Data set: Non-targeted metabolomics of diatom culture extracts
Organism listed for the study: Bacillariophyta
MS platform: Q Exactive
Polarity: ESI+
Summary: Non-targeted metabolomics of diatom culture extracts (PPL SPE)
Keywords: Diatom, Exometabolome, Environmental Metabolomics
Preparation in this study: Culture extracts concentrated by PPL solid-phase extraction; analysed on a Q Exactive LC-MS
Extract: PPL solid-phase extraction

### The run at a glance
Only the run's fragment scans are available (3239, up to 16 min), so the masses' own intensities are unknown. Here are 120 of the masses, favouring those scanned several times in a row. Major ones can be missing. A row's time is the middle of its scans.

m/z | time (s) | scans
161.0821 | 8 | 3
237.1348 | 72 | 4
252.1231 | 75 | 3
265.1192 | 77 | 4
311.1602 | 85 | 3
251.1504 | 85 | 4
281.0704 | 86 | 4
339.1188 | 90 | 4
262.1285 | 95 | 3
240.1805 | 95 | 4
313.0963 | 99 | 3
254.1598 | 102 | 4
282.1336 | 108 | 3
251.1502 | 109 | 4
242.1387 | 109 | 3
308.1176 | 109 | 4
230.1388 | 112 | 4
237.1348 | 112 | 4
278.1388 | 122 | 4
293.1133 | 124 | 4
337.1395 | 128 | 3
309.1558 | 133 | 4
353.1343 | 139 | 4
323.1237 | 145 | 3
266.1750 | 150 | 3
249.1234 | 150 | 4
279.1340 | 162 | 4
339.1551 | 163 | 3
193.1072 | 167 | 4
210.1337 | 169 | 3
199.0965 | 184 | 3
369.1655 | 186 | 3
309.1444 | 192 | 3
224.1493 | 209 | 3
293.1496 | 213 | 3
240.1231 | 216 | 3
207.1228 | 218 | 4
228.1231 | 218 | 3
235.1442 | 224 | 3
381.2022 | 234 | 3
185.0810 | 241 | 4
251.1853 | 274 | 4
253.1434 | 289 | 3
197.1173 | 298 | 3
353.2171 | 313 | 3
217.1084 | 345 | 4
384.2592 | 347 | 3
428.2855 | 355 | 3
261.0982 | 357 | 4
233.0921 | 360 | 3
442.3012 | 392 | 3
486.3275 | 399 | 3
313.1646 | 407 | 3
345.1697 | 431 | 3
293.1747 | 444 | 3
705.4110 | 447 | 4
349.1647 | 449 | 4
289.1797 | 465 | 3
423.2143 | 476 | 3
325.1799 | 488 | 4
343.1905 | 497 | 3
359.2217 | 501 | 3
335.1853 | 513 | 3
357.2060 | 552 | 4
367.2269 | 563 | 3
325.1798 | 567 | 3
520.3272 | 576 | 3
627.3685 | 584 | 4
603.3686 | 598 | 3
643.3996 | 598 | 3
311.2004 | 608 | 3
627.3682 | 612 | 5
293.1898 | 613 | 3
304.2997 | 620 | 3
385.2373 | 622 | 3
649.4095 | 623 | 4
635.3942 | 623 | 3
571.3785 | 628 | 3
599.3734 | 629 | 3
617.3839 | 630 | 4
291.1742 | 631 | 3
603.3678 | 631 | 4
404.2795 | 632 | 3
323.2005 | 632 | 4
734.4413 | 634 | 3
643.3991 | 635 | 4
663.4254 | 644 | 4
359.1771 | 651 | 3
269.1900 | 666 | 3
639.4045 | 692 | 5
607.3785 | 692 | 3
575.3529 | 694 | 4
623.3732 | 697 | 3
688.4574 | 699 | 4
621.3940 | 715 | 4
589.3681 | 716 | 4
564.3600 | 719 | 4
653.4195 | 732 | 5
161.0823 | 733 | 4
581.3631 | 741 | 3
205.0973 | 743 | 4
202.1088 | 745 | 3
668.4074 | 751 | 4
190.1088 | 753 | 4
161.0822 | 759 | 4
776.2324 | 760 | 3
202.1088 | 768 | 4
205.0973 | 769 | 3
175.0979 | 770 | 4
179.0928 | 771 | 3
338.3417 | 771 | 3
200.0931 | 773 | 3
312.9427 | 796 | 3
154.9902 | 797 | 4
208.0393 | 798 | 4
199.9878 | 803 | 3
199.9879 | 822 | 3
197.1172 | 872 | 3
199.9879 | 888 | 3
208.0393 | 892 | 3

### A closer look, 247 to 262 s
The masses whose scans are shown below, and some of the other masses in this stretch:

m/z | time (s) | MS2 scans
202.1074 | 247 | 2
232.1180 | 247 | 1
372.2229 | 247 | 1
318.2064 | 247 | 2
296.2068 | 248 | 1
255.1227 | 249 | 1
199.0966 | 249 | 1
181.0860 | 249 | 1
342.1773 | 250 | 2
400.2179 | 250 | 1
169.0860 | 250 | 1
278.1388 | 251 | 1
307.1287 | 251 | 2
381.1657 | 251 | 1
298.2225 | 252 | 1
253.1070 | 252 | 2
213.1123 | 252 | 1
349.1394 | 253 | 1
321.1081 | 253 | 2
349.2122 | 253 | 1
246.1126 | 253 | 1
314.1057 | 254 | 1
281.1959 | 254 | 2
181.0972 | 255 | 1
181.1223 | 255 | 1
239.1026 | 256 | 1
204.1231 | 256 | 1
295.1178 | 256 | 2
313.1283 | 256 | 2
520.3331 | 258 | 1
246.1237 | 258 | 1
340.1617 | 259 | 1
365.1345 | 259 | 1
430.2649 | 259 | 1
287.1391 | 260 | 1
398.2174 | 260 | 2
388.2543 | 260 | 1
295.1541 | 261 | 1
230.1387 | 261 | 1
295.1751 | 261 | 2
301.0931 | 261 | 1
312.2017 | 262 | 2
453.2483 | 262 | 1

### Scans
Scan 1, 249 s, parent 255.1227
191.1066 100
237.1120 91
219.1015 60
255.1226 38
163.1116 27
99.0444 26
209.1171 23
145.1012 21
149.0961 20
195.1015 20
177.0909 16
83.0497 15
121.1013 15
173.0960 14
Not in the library, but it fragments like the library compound (CC1C(=O)OC2C1CCC1(C)C(=O)C(=O)C(O)C(C)C21) offset by -26.0157 = -C2H2. Ion C13H19O5+, neutral C13H18O5. The formula is firmer than the structure.
Peaks: 83.0497 C5H7O+; 99.0444 C5H7O2+; 163.1116 C11H15O+ loss of C2H4O4; 173.0960 C12H13O+; 191.1066 C12H15O2+ loss of CH2O2 + H2O; 209.1171 C12H17O3+ loss of CH2O2; 219.1015 C13H15O3+ loss of 2 H2O; 237.1120 C13H17O4+ loss of H2O; 255.1226 C13H19O5+ (precursor)

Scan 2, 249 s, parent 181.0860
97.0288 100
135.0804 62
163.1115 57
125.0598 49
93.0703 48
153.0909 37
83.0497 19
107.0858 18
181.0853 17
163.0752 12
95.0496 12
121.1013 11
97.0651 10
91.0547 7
The ion is C10H13O3+. Confidence 0.99.
Peaks: 83.0497 C5H7O+ loss of C5H6O2; 91.0547 C7H7+ loss of C3H6O3; 93.0703 C7H9+ loss of C3H4O3; 95.0496 C6H7O+ loss of C4H6O2; 97.0288 C5H5O2+ loss of C5H8O; 97.0651 C6H9O+ loss of C4H4O2; 107.0858 C8H11+ loss of C2H2O3; 125.0598 C7H9O2+ loss of C3H4O; 153.0909 C9H13O2+ loss of CO; 163.0752 C10H11O2+ loss of H2O; 181.0853 C10H13O3+ (precursor)

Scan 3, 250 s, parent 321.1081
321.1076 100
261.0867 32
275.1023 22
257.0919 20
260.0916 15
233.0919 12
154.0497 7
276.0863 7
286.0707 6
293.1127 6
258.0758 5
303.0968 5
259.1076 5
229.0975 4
The ion is C15H17N2O6+. Confidence 0.98.
Peaks: 154.0497 C7H8NO3+; 229.0975 C13H13N2O2+ loss of C2H4O4; 233.0919 C12H13N2O3+ loss of C3H4O3; 257.0919 C14H13N2O3+ loss of CH2O2 + H2O; 258.0758 C14H12NO4+ loss of CH5NO2; 259.1076 C14H15N2O3+ loss of CH2O3; 260.0916 C14H14NO4+ loss of CH3NO2; 261.0867 C13H13N2O4+ loss of C2H4O2; 275.1023 C14H15N2O4+ loss of CH2O2; 276.0863 C14H14NO5+ loss of CH3NO; 286.0707 C15H12NO5+ loss of H2O + NH3; 293.1127 C14H17N2O5+ loss of CO; 303.0968 C15H15N2O5+ loss of H2O; 321.1076 C15H17N2O6+ (precursor)

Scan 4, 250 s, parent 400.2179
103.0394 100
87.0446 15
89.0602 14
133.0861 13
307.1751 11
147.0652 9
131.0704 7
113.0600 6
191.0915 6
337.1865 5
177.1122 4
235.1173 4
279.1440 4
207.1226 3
Ion formula probably C16H34NO10+. Confidence 0.68.
Peaks: 87.0446 C4H7O2+; 89.0602 C4H9O2+; 103.0394 C4H7O3+; 113.0600 C6H9O2+; 131.0704 C6H11O3+; 147.0652 C6H11O4+; 177.1122 C8H17O4+; 191.0915 C8H15O5+; 235.1173 C10H19O6+; 307.1751 C14H27O7+ loss of C2H7NO3; 337.1865 C15H29O8+ loss of CH5NO2

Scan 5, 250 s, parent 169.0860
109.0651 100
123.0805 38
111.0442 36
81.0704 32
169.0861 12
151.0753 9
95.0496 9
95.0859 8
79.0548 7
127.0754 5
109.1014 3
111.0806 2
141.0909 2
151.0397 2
The ion is C9H13O3+. Confidence 1.00.
Peaks: 79.0548 C6H7+ loss of C3H6O3; 81.0704 C6H9+ loss of C3H4O3; 95.0496 C6H7O+ loss of C3H6O2; 95.0859 C7H11+ loss of C2H2O3; 109.0651 C7H9O+ loss of C2H4O2; 111.0442 C6H7O2+ loss of C3H6O; 127.0754 C7H11O2+ loss of C2H2O; 151.0753 C9H11O2+ loss of H2O; 169.0861 C9H13O3+ (precursor)

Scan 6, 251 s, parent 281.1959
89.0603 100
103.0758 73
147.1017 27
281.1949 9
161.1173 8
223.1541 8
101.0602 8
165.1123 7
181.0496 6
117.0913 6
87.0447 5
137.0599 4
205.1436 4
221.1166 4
Likely formula C13H28O6 ([M+H]+, ion C13H29O6+). Confidence 0.97.
Peaks: 87.0447 C4H7O2+; 89.0603 C4H9O2+; 101.0602 C5H9O2+; 103.0758 C5H11O2+; 117.0913 C6H13O2+; 137.0599 C8H9O2+; 147.1017 C7H15O3+; 161.1173 C8H17O3+; 165.1123 C7H17O4+; 205.1436 C10H21O4+ loss of C3H8O2; 223.1541 C10H23O5+ loss of C3H6O; 281.1949 C13H29O6+ (precursor)

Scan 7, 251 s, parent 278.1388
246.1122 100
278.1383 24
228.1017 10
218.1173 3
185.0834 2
Likely formula C15H19NO4 ([M+H]+, ion C15H20NO4+). Confidence 0.88.
Peaks: 228.1017 C14H14NO2+; 246.1122 C14H16NO3+ loss of CH4O; 278.1383 C15H20NO4+ (precursor)

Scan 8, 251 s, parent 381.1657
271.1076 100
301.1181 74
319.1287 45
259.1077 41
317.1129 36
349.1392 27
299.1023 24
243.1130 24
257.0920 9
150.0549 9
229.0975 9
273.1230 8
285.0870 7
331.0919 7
Ion formula probably C18H25N2O7+. Confidence 0.59.
Peaks: 150.0549 C8H8NO2+; 229.0975 C13H13N2O2+; 243.1130 C14H15N2O2+; 259.1077 C14H15N2O3+; 271.1076 C15H15N2O3+; 273.1230 C15H17N2O3+; 285.0870 C15H13N2O4+; 299.1023 C16H15N2O4+; 301.1181 C16H17N2O4+; 317.1129 C16H17N2O5+; 319.1287 C16H19N2O5+ loss of C2H6O2; 349.1392 C17H21N2O6+ loss of CH4O

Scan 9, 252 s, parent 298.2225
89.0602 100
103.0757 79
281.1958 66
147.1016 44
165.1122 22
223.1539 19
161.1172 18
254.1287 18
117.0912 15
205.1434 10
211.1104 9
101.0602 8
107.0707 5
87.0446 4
Appears at about the same time as scan 6, and the two masses fit one molecule, C13H28O6, as [M+H]+ there and [M+NH4]+ here. So this ion is probably C13H32NO6+.
Possible structures for C13H28O6 [M+NH4]+ (probability): OCCCOCCCOCCCOCCOCCO (in silico) (0.09); OCCCOCC(COCCCO)COCCCO (0.03); COCCOCCCOCCOCCOCCOC (in silico) (0.03); OCCCOCCCOCCOCCOCCCO (in silico) (0.03); other (0.82)
Peaks: 87.0446 C4H7O2+; 89.0602 C4H9O2+; 101.0602 C5H9O2+; 103.0757 C5H11O2+; 107.0707 C4H11O3+; 117.0912 C6H13O2+; 147.1016 C7H15O3+; 161.1172 C8H17O3+; 165.1122 C7H17O4+; 205.1434 C10H21O4+; 223.1539 C10H23O5+ loss of C3H9NO; 281.1958 C13H29O6+ loss of NH3

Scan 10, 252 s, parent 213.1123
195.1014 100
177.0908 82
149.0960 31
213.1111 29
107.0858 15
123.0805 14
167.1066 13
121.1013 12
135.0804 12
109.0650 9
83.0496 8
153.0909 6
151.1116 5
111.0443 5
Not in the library, but it fragments like Loliolide (CC1(C)CC(O)CC2(C)OC(=O)C=C12) offset by +15.9949 = +O. Likely C11H16O4, observed as [M+H]+. The link is tentative.
Peaks: 83.0496 C5H7O+; 107.0858 C8H11+; 109.0650 C7H9O+; 111.0443 C6H7O2+; 151.1116 C10H15O+ loss of CH2O3; 153.0909 C9H13O2+ loss of C2H4O2; 167.1066 C10H15O2+ loss of CH2O2; 177.0908 C11H13O2+ loss of 2 H2O; 195.1014 C11H15O3+ loss of H2O; 213.1111 C11H17O4+ (precursor)

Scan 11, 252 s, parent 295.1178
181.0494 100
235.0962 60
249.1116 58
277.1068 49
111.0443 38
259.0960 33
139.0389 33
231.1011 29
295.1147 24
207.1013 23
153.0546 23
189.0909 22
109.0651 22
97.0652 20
Likely formula C15H18O6 ([M+H]+, ion C15H19O6+). Confidence 0.89.
Peaks: 97.0652 C6H9O+; 109.0651 C7H9O+; 111.0443 C6H7O2+; 139.0389 C7H7O3+; 153.0546 C8H9O3+; 181.0494 C9H9O4+; 189.0909 C12H13O2+; 207.1013 C12H15O3+ loss of C3H4O3; 231.1011 C14H15O3+ loss of CH2O2 + H2O; 235.0962 C13H15O4+ loss of C2H4O2; 249.1116 C14H17O4+ loss of CH2O2; 259.0960 C15H15O4+ loss of 2 H2O; 277.1068 C15H17O5+ loss of H2O; 295.1147 C15H19O6+ (precursor)

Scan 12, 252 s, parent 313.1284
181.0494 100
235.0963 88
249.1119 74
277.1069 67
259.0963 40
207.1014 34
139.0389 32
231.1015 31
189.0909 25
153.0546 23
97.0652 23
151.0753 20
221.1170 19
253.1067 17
Likely formula C15H20O7 ([M+H]+, ion C15H21O7+). Confidence 0.95.
Peaks: 97.0652 C6H9O+; 139.0389 C7H7O3+; 151.0753 C9H11O2+; 153.0546 C8H9O3+; 181.0494 C9H9O4+; 189.0909 C12H13O2+; 207.1014 C12H15O3+; 221.1170 C13H17O3+ loss of C2H4O4; 231.1015 C14H15O3+; 235.0963 C13H15O4+ loss of C2H6O3; 249.1119 C14H17O4+ loss of CH2O2 + H2O; 253.1067 C13H17O5+ loss of C2H4O2; 259.0963 C15H15O4+ loss of 3 H2O; 277.1069 C15H17O5+ loss of 2 H2O

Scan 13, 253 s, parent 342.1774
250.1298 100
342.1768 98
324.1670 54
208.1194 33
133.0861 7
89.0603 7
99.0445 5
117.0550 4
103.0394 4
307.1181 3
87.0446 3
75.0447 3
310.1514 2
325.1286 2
Ion formula probably C14H24N5O5+. Confidence 0.55.
Peaks: 89.0603 C4H9O2+; 99.0445 C5H7O2+; 208.1194 C9H14N5O+; 250.1298 C11H16N5O2+ loss of C3H8O3; 324.1670 C14H22N5O4+ loss of H2O; 342.1768 C14H24N5O5+ (precursor)

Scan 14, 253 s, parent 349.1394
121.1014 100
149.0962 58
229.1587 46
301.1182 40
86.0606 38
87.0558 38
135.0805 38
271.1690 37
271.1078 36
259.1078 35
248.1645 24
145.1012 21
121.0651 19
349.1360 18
Ion formula probably C17H21N2O6+. The call may need more than this one scan. Confidence 0.55.
Peaks: 86.0606 C4H8NO+; 87.0558 C3H7N2O+; 121.0651 C8H9O+; 229.1587 C16H21O+; 259.1078 C14H15N2O3+ loss of C3H6O3; 271.1078 C15H15N2O3+ loss of C2H6O3; 301.1182 C16H17N2O4+ loss of CH4O2; 349.1360 C17H21N2O6+ (precursor)

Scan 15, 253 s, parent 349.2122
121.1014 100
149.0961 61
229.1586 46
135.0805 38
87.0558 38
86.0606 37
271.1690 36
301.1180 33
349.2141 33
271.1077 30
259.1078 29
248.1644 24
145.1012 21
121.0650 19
Ion formula probably C19H29N2O4+. Confidence 0.84.
Peaks: 86.0606 C4H8NO+; 87.0558 C3H7N2O+; 121.0650 C8H9O+; 229.1586 C16H21O+; 248.1644 C15H22NO2+; 271.1690 C18H23O2+ loss of CH6N2O2; 349.2141 C19H29N2O4+ (precursor)

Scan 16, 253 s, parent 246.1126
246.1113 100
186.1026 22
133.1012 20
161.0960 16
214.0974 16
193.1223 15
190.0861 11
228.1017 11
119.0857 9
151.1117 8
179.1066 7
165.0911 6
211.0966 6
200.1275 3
Ion formula probably C14H16NO3+. Confidence 0.83.
Peaks: 119.0857 C9H11+; 161.0960 C11H13O+ loss of C3H3NO2; 165.0911 C10H13O2+ loss of C4H3NO; 179.1066 C11H15O2+ loss of C3HNO; 190.0861 C11H12NO2+ loss of C3H4O; 228.1017 C14H14NO2+ loss of H2O; 246.1113 C14H16NO3+ (precursor)

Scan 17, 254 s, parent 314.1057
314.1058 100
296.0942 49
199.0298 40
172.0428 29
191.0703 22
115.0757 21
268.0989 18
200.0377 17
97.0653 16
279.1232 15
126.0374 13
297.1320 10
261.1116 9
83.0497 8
Likely formula C14H19NO5S ([M+H]+, ion C14H20NO5S+). Confidence 0.81.
Peaks: 83.0497 C5H7O+; 97.0653 C6H9O+; 115.0757 C6H11O2+; 126.0374 C6H8NS+; 172.0428 C7H10NO2S+; 191.0703 C11H11O3+; 199.0298 C8H9NO3S+•; 200.0377 C8H10NO3S+; 296.0942 C14H18NO4S+ loss of H2O; 314.1058 C14H20NO5S+ (precursor)

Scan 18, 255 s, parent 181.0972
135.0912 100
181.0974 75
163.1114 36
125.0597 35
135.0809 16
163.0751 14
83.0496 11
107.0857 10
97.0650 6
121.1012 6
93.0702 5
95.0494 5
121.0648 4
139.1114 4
The ion is C9H13N2O2+. Confidence 1.00.
Peaks: 83.0496 C5H7O+ loss of C4H6N2O; 93.0702 C7H9+ loss of C2H4N2O2; 95.0494 C6H7O+ loss of C3H6N2O; 97.0650 C6H9O+ loss of C3H4N2O; 107.0857 C8H11+ loss of CH2N2O2; 121.0648 C8H9O+ loss of CH4N2O; 125.0597 C7H9O2+ loss of C2H4N2; 181.0974 C9H13N2O2+ (precursor)

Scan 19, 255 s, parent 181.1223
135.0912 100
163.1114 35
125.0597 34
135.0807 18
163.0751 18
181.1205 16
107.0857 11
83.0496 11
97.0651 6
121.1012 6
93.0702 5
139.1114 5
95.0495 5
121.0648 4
Ion formula probably C11H17O2+. The call may need more than this one scan.

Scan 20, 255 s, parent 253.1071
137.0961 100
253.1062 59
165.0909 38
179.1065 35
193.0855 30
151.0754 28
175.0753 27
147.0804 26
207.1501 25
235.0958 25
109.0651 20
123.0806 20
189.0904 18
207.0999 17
The ion is C13H17O5+. Confidence 1.00.
Peaks: 109.0651 C7H9O+; 137.0961 C9H13O+; 147.0804 C10H11O+; 151.0754 C9H11O2+; 165.0909 C10H13O2+ loss of C3H4O3; 175.0753 C11H11O2+ loss of C2H6O3; 179.1065 C11H15O2+ loss of C2H2O3; 189.0904 C12H13O2+ loss of CH2O2 + H2O; 193.0855 C11H13O3+ loss of C2H4O2; 235.0958 C13H15O4+ loss of H2O; 253.1062 C13H17O5+ (precursor)

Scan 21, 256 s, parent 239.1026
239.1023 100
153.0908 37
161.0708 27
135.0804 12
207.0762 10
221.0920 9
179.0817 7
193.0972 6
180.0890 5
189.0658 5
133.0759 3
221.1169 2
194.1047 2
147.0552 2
Likely formula C11H14N2O4 ([M+H]+, ion C11H15N2O4+). Confidence 0.93.
Possible structures for C11H14N2O4 [M+H]+ (probability): 3-[5-(3-methoxy-3-oxopropyl)pyrazin-2-yl]propanoic acid, COC(=O)CCc1cnc(CCC(=O)O)cn1 (0.16); other (0.84)
Peaks: 133.0759 C8H9N2+; 147.0552 C8H7N2O+ loss of C3H8O3; 153.0908 C9H13O2+ loss of C2H2N2O2; 161.0708 C9H9N2O+ loss of C2H6O3; 179.0817 C9H11N2O2+ loss of C2H4O2; 180.0890 C9H12N2O2+•; 189.0658 C10H9N2O2+; 193.0972 C10H13N2O2+ loss of CH2O2; 207.0762 C10H11N2O3+ loss of CH4O; 221.0920 C11H13N2O3+ loss of H2O; 239.1023 C11H15N2O4+ (precursor)

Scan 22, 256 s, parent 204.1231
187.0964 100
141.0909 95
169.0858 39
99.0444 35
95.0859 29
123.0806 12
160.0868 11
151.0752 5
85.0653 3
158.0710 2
The ion is C9H18NO4+. Confidence 1.00.
Peaks: 95.0859 C7H11+; 99.0444 C5H7O2+; 141.0909 C8H13O2+ loss of CH5NO2; 151.0752 C9H11O2+ loss of 2 H2O + NH3; 169.0858 C9H13O3+ loss of H2O + NH3; 187.0964 C9H15O4+ loss of NH3

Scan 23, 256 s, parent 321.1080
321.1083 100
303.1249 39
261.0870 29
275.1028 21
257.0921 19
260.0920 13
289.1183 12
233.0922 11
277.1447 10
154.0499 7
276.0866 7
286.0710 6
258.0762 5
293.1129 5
The ion is C15H17N2O6+. Confidence 0.98.
Peaks: 154.0499 C7H8NO3+; 233.0922 C12H13N2O3+ loss of C3H4O3; 257.0921 C14H13N2O3+ loss of CH2O2 + H2O; 258.0762 C14H12NO4+ loss of CH5NO2; 260.0920 C14H14NO4+ loss of CH3NO2; 261.0870 C13H13N2O4+ loss of C2H4O2; 275.1028 C14H15N2O4+ loss of CH2O2; 276.0866 C14H14NO5+ loss of CH3NO; 286.0710 C15H12NO5+ loss of H2O + NH3; 293.1129 C14H17N2O5+ loss of CO; 321.1083 C15H17N2O6+ (precursor)

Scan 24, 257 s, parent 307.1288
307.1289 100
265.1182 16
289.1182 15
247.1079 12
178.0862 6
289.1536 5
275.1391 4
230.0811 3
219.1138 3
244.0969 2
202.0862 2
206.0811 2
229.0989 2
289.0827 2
The ion is C15H19N2O5+. Confidence 0.98.
Peaks: 178.0862 C10H12NO2+; 202.0862 C12H12NO2+; 206.0811 C11H12NO3+; 219.1138 C12H15N2O2+ loss of C3H4O3; 230.0811 C13H12NO3+ loss of C2H7NO2; 244.0969 C14H14NO3+ loss of CH5NO2; 247.1079 C13H15N2O3+ loss of C2H4O2; 265.1182 C13H17N2O4+ loss of C2H2O; 289.1182 C15H17N2O4+ loss of H2O; 307.1289 C15H19N2O5+ (precursor)

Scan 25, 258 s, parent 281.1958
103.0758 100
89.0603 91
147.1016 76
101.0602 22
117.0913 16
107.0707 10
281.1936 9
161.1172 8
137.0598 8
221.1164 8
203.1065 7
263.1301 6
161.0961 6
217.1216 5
Likely formula C13H28O6 ([M+H]+, ion C13H29O6+). Confidence 0.97. Likely class: Organooxygen compounds.
Peaks: 89.0603 C4H9O2+; 101.0602 C5H9O2+; 103.0758 C5H11O2+; 107.0707 C4H11O3+; 117.0913 C6H13O2+; 137.0598 C8H9O2+; 147.1016 C7H15O3+; 161.1172 C8H17O3+; 281.1936 C13H29O6+ (precursor)

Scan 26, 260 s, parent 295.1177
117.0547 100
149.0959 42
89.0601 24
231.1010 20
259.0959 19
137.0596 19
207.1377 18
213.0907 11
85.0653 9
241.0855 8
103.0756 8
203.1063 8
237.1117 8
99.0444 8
Comes out with scan 12, and the two masses fit one molecule, C15H20O7, as [M+H]+ there and [M+H-H2O]+ here. So this ion is probably C15H19O6+.
Peaks: 85.0653 C5H9O+; 89.0601 C4H9O2+; 99.0444 C5H7O2+; 103.0756 C5H11O2+; 117.0547 C5H9O3+; 137.0596 C8H9O2+; 203.1063 C13H15O2+ loss of C2H4O4; 207.1377 C13H19O2+ loss of C2O4; 213.0907 C14H13O2+; 231.1010 C14H15O3+ loss of CH2O2 + H2O; 237.1117 C13H17O4+ loss of C2H2O2; 241.0855 C15H13O3+ loss of 3 H2O; 259.0959 C15H15O4+ loss of 2 H2O

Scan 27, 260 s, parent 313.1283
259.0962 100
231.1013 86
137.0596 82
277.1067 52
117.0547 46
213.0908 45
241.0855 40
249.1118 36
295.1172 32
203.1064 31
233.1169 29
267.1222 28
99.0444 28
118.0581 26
Likely formula C15H20O7 ([M+H]+, ion C15H21O7+). Confidence 0.97.
Peaks: 99.0444 C5H7O2+; 117.0547 C5H9O3+; 137.0596 C8H9O2+; 203.1064 C13H15O2+; 213.0908 C14H13O2+; 231.1013 C14H15O3+; 233.1169 C14H17O3+ loss of CH4O4; 241.0855 C15H13O3+; 249.1118 C14H17O4+ loss of CH2O2 + H2O; 259.0962 C15H15O4+ loss of 3 H2O; 267.1222 C14H19O5+ loss of CH2O2; 277.1067 C15H17O5+ loss of 2 H2O; 295.1172 C15H19O6+ loss of H2O

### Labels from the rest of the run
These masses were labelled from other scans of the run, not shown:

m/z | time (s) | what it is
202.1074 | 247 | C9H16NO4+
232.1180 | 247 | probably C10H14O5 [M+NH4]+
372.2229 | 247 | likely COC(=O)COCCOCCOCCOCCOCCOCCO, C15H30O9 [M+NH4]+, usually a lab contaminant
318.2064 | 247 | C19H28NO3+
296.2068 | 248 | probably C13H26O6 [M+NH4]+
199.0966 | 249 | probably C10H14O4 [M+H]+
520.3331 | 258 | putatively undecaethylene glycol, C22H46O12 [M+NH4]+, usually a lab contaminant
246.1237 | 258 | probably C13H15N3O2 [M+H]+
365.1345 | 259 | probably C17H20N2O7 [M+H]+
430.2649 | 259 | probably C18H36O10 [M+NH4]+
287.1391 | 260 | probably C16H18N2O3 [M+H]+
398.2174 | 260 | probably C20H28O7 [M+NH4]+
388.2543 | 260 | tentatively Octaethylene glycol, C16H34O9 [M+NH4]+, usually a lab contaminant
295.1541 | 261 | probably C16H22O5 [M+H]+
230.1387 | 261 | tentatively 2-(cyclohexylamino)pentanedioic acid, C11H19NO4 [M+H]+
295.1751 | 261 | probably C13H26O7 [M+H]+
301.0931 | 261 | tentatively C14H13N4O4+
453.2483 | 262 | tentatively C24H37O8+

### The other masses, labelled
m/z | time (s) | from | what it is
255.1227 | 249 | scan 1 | C13H19O5+
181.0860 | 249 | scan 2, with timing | probably [M+H-H2O]+ of the molecule that gives 199.0966 (C10H14O4)
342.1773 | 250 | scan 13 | tentatively C14H24N5O5+
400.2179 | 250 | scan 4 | tentatively C16H34NO10+
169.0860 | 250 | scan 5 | C9H13O3+
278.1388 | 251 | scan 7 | probably C15H19NO4 [M+H]+
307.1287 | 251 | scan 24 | C15H19N2O5+
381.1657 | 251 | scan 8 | tentatively C18H25N2O7+
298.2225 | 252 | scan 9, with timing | probably [M+NH4]+ of the molecule that gives 281.1959 (C13H28O6)
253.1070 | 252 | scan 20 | C13H17O5+
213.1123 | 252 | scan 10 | probably C11H16O4 [M+H]+
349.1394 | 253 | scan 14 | tentatively C17H21N2O6+
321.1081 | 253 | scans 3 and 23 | C15H17N2O6+
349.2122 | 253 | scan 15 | tentatively C19H29N2O4+
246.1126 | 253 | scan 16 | tentatively C14H16NO3+
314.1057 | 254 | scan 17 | probably C14H19NO5S [M+H]+
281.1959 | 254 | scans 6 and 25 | probably C13H28O6 [M+H]+
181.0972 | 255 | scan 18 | C9H13N2O2+
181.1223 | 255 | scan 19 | tentatively C11H17O2+
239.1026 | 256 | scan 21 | probably C11H14N2O4 [M+H]+
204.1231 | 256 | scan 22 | C9H18NO4+
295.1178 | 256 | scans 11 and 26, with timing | probably [M+H-H2O]+ of the molecule that gives 313.1283 (C15H20O7)
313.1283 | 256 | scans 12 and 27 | probably C15H20O7 [M+H]+
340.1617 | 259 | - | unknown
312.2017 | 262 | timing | probably [M+NH4]+ of the molecule that gives 295.1751 (C13H26O7)

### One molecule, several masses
- At 249 s, 2 masses probably come from one molecule, C10H14O4: 199.0966 [M+H]+ and 181.0860 [M+H-H2O]+.
- At 254 s, 2 masses probably come from one molecule, C13H28O6: 281.1959 [M+H]+ and 298.2225 [M+NH4]+.
- At 256 s, 2 masses probably come from one molecule, C15H20O7: 313.1283 [M+H]+ and 295.1178 [M+H-H2O]+.
- At 261 s, 2 masses probably come from one molecule, C13H26O7: 295.1751 [M+H]+ and 312.2017 [M+NH4]+.